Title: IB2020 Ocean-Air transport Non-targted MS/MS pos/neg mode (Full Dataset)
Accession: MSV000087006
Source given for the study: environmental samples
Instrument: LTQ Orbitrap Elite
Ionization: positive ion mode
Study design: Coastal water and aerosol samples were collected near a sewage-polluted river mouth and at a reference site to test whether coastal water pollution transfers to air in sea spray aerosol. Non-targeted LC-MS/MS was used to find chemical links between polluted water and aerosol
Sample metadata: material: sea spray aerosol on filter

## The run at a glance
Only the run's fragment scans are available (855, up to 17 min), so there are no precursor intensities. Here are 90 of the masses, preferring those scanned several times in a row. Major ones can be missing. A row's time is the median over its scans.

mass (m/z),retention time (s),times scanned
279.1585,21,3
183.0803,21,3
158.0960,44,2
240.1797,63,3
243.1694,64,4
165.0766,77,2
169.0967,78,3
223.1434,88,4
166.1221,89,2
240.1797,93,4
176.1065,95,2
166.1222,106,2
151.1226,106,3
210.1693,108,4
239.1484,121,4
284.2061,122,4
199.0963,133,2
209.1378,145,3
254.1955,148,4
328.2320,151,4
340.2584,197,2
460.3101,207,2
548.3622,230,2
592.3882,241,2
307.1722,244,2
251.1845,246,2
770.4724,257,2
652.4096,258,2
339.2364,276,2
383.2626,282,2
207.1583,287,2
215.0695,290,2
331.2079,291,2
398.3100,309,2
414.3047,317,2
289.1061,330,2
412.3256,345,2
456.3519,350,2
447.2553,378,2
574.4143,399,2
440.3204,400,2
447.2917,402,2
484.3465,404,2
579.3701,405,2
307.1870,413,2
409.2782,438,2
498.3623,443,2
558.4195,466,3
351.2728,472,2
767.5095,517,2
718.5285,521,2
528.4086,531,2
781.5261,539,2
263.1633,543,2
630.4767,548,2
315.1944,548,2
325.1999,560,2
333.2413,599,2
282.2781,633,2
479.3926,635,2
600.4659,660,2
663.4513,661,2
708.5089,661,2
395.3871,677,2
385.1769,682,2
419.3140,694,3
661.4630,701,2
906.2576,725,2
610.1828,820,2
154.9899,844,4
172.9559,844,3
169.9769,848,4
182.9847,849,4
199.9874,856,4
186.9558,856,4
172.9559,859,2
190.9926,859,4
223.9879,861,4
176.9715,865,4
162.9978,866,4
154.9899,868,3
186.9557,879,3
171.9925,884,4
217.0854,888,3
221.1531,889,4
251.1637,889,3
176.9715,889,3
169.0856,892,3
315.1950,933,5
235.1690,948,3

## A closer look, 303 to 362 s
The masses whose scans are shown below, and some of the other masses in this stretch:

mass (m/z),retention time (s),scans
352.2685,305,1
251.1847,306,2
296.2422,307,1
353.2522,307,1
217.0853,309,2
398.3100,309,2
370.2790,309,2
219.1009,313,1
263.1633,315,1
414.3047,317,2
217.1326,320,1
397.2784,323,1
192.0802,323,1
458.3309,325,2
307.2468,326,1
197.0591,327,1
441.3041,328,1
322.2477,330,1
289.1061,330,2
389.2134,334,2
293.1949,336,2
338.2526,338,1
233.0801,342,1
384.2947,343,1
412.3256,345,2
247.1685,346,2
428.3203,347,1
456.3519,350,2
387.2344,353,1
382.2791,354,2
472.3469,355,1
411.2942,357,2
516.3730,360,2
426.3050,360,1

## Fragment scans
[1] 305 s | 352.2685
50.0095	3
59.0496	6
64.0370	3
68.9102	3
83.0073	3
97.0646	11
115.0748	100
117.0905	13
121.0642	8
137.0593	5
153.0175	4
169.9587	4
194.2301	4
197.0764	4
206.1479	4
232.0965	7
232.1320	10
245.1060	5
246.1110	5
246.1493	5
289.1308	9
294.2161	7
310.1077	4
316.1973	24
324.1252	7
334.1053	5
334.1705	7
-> Ion formula probably C17H38NO6+. (p = 0.57).
Assigned peaks: 59.0496: C3H7O+ | 97.0646: C6H9O+ | 115.0748: C6H11O2+ | 117.0905: C6H13O2+ | 121.0642: C8H9O+ | 137.0593: C8H9O2+

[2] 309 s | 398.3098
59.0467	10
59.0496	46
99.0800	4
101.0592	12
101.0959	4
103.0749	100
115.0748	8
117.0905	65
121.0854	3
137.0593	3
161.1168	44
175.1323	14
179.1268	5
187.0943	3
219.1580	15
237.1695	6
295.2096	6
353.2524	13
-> Ion C19H44NO7+, likely [M+NH4]+ of C19H40O7; structure open. (p = 0.83). Class: Organooxygen compounds.
Assigned peaks: 59.0496: C3H7O+ | 101.0592: C5H9O2+ | 103.0749: C5H11O2+ | 115.0748: C6H11O2+ | 117.0905: C6H13O2+ | 161.1168: C8H17O3+ | 175.1323: C9H19O3+ | 179.1268: C8H19O4+ | 237.1695: C11H25O5+ | 295.2096: C14H31O6+ | 353.2524: C17H37O7+ loss of C2H7N

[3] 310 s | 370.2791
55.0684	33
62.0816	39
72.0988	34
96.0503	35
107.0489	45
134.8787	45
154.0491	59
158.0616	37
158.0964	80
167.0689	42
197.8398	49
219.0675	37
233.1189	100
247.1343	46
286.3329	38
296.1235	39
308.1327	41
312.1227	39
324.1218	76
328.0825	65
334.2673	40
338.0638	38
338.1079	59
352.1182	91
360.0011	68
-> Ion formula probably C17H40NO7+. Another ion of the same compound would help confirm this.

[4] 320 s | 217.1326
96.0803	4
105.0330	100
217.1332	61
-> Ion C13H17N2O+, likely [M+H]+ of C13H16N2O; structure open. (p = 0.88). Class: Benzene and substituted derivatives.
Assigned peaks: 105.0330: C7H5O+ | 217.1332: C13H17N2O+ precursor
Ranked candidates for C13H16N2O [M+H]+: 19% N-(3,4,5,6-tetrahydro-2H-azepin-7-yl)benzamide, O=C(NC1=NCCCCC1)c1ccccc1 | 4% N-(1-methylpiperidin-2-ylidene)benzamide, CN1CCCCC1=NC(=O)c1ccccc1 | 77% other

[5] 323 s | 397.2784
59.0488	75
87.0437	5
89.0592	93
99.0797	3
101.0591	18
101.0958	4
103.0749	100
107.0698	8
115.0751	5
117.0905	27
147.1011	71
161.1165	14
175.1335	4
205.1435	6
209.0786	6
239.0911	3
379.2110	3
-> Ion C19H41O8+, likely [M+H]+ of C19H40O8; structure open. (p = 0.86). Class: Organooxygen compounds.
Assigned peaks: 59.0488: C3H7O+ | 87.0437: C4H7O2+ | 89.0592: C4H9O2+ | 101.0591: C5H9O2+ | 101.0958: C6H13O+ | 103.0749: C5H11O2+ | 107.0698: C4H11O3+ | 115.0751: C6H11O2+ | 117.0905: C6H13O2+ | 147.1011: C7H15O3+ | 161.1165: C8H17O3+ | 205.1435: C10H21O4+

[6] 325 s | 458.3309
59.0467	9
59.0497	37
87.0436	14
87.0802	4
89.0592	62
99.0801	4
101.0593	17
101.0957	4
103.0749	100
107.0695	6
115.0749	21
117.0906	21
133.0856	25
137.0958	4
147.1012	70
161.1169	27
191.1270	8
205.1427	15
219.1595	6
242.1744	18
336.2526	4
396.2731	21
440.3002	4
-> Ion C21H48NO9+, likely [M+NH4]+ of C21H44O9; structure open. (p = 0.81). Class: Organooxygen compounds.
Assigned peaks: 59.0497: C3H7O+ | 87.0436: C4H7O2+ | 89.0592: C4H9O2+ | 99.0801: C6H11O+ | 101.0593: C5H9O2+ | 103.0749: C5H11O2+ | 107.0695: C4H11O3+ | 115.0749: C6H11O2+ | 117.0906: C6H13O2+ | 133.0856: C6H13O3+ | 137.0958: C9H13O+ | 147.1012: C7H15O3+ | 161.1169: C8H17O3+ | 191.1270: C9H19O4+ | 205.1427: C10H21O4+ | 242.1744: C13H24NO3+

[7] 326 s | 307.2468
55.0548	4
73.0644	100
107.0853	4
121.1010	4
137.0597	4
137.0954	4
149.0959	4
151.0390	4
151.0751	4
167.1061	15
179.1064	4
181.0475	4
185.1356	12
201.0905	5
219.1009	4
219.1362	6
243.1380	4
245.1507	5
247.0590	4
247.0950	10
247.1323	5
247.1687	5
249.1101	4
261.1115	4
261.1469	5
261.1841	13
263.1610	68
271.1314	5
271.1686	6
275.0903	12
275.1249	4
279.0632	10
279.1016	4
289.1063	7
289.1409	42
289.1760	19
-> By mass alone: 73.0644 C4H9O+.

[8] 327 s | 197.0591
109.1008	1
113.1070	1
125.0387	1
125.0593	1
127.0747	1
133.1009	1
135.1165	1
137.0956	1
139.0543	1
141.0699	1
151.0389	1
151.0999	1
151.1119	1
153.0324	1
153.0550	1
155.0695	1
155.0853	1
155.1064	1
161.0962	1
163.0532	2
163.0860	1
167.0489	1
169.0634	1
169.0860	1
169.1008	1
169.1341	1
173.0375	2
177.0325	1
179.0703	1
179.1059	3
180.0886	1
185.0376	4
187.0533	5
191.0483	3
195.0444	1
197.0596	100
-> Ion formula probably C13H9O2+. Possibly formed in the source.

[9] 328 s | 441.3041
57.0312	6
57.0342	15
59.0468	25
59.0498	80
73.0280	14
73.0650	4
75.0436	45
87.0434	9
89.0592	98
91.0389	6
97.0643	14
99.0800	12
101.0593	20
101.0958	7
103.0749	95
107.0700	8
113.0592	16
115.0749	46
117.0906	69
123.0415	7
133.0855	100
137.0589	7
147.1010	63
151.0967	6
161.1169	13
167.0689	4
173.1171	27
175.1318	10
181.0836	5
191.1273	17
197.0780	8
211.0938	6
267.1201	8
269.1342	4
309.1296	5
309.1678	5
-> Appears at about the same time as scan 6, and together they fit one molecule, C21H44O9, as [M+NH4]+ there and [M+H]+ here. The ion is then C21H45O9+.
Assigned peaks: 57.0342: C3H5O+ | 59.0498: C3H7O+ | 73.0280: C3H5O2+ | 73.0650: C4H9O+ | 75.0436: C3H7O2+ | 87.0434: C4H7O2+ | 89.0592: C4H9O2+ | 91.0389: C3H7O3+ | 97.0643: C6H9O+ | 99.0800: C6H11O+ | 101.0593: C5H9O2+ | 101.0958: C6H13O+ | 103.0749: C5H11O2+ | 107.0700: C4H11O3+ | 113.0592: C6H9O2+ | 115.0749: C6H11O2+ | 117.0906: C6H13O2+ | 133.0855: C6H13O3+ | 137.0589: C8H9O2+ | 147.1010: C7H15O3+ | 151.0967: C6H15O4+ | 161.1169: C8H17O3+ | 167.0689: C9H11O3+ | 173.1171: C9H17O3+ | 175.1318: C9H19O3+ | 191.1273: C9H19O4+

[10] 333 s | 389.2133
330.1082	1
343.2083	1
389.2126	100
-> Ion formula probably C17H34NaO8+. A better scan would help confirm this. (p = 0.76).
Assigned peaks: 343.2083: C16H32NaO6+ loss of CH2O2 | 389.2126: C17H34NaO8+ precursor

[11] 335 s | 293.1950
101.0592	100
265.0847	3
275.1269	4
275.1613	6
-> Ion formula probably C14H29O6+. A better scan would help confirm this. (p = 0.74).
Assigned peaks: 101.0592: C5H9O2+

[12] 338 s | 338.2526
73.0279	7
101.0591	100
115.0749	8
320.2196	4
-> Ion formula probably C16H36NO6+. (p = 0.57).
Assigned peaks: 73.0279: C3H5O2+ | 101.0591: C5H9O2+ | 115.0749: C6H11O2+

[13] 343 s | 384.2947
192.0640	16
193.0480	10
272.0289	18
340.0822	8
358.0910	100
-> Ion formula probably C18H42NO7+. A better scan would help confirm this.

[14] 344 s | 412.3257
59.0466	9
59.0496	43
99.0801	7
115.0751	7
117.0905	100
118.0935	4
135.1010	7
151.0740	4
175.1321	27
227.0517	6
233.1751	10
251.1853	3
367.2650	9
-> Ion C20H46NO7+, likely [M+NH4]+ of C20H42O7; structure open. (p = 0.86). Class: Organooxygen compounds.
Assigned peaks: 59.0496: C3H7O+ | 99.0801: C6H11O+ | 115.0751: C6H11O2+ | 117.0905: C6H13O2+ | 135.1010: C6H15O3+ | 175.1321: C9H19O3+
Ranked candidates for C20H42O7 [M+NH4]+: 34% CCOC(C)COC(C)COC(C)COC(C)COC(C)COC(C)CO | 25% CCOCC(C)OCC(C)OCC(C)OCC(C)OCC(C)OCC(C)O | 41% other

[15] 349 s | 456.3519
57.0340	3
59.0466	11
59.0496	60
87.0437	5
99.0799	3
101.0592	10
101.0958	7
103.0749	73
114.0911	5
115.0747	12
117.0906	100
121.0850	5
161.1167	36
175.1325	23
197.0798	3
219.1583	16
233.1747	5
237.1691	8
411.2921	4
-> By mass alone: 161.1167 C8H17O3+, 117.0906 C6H13O2+, 115.0747 C6H11O2+, 103.0749 C5H11O2+, 101.0958 C6H13O+, 101.0592 C5H9O2+, 87.0437 C4H7O2+.

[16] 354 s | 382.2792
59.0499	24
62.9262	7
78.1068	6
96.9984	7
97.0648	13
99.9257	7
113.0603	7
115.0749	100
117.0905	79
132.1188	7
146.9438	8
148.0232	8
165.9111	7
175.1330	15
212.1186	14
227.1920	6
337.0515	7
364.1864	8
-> Ion formula probably C18H40NO7+. A better scan would help confirm this. (p = 0.89).
Assigned peaks: 97.0648: C6H9O+ | 115.0749: C6H11O2+ | 117.0905: C6H13O2+ | 148.0232: C4H6NO5+ | 175.1330: C9H19O3+

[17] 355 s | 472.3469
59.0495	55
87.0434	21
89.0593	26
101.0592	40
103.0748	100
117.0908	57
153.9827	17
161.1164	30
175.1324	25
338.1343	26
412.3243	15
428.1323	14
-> Ion formula probably C22H50NO9+. Another ion of the same compound would help confirm this. (p = 0.63).
Assigned peaks: 59.0495: C3H7O+ | 87.0434: C4H7O2+ | 89.0593: C4H9O2+ | 101.0592: C5H9O2+ | 103.0748: C5H11O2+ | 117.0908: C6H13O2+ | 161.1164: C8H17O3+ | 175.1324: C9H19O3+

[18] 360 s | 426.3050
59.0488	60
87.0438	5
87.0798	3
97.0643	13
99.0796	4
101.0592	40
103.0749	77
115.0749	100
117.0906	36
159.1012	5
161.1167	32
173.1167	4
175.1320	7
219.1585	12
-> Ion C20H44NO8+, likely [M+NH4]+ of C20H40O8; structure open. (p = 0.79).
Assigned peaks: 59.0488: C3H7O+ | 87.0438: C4H7O2+ | 97.0643: C6H9O+ | 101.0592: C5H9O2+ | 103.0749: C5H11O2+ | 115.0749: C6H11O2+ | 117.0906: C6H13O2+ | 159.1012: C8H15O3+ | 161.1167: C8H17O3+ | 175.1320: C9H19O3+ | 219.1585: C11H23O4+

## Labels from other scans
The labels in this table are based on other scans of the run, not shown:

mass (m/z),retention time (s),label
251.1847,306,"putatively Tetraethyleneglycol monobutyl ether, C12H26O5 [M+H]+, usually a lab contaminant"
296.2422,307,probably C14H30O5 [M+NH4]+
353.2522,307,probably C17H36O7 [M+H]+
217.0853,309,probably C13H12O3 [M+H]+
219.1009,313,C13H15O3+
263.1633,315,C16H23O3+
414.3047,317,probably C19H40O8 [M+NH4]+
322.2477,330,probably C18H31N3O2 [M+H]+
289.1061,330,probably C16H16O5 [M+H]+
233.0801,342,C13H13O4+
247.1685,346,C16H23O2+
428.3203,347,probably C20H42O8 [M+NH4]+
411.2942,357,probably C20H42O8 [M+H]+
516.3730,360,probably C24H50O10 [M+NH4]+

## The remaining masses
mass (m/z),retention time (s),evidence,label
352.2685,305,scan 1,tentatively C17H38NO6+
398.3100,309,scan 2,probably C19H40O7 [M+NH4]+
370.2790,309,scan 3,tentatively C17H40NO7+
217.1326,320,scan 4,probably C13H16N2O [M+H]+
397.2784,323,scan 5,probably C19H40O8 [M+H]+
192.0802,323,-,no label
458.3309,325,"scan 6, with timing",probably [M+NH4]+ of the molecule that gives 441.3041 (C21H44O9)
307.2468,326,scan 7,no label
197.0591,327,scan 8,tentatively C13H9O2+
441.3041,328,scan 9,probably C21H44O9 [M+H]+
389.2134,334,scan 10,tentatively C17H34NaO8+
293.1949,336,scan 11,tentatively C14H29O6+
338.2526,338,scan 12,tentatively C16H36NO6+
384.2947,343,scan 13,tentatively C18H42NO7+
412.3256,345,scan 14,probably C20H42O7 [M+NH4]+
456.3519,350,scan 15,no label
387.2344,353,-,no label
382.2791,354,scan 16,tentatively C18H40NO7+
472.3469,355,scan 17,tentatively C22H50NO9+
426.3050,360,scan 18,probably C20H40O8 [M+NH4]+

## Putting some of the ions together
- At 328 s, 2 masses probably come from one molecule, C21H44O9: 441.3041 [M+H]+ and 458.3309 [M+NH4]+.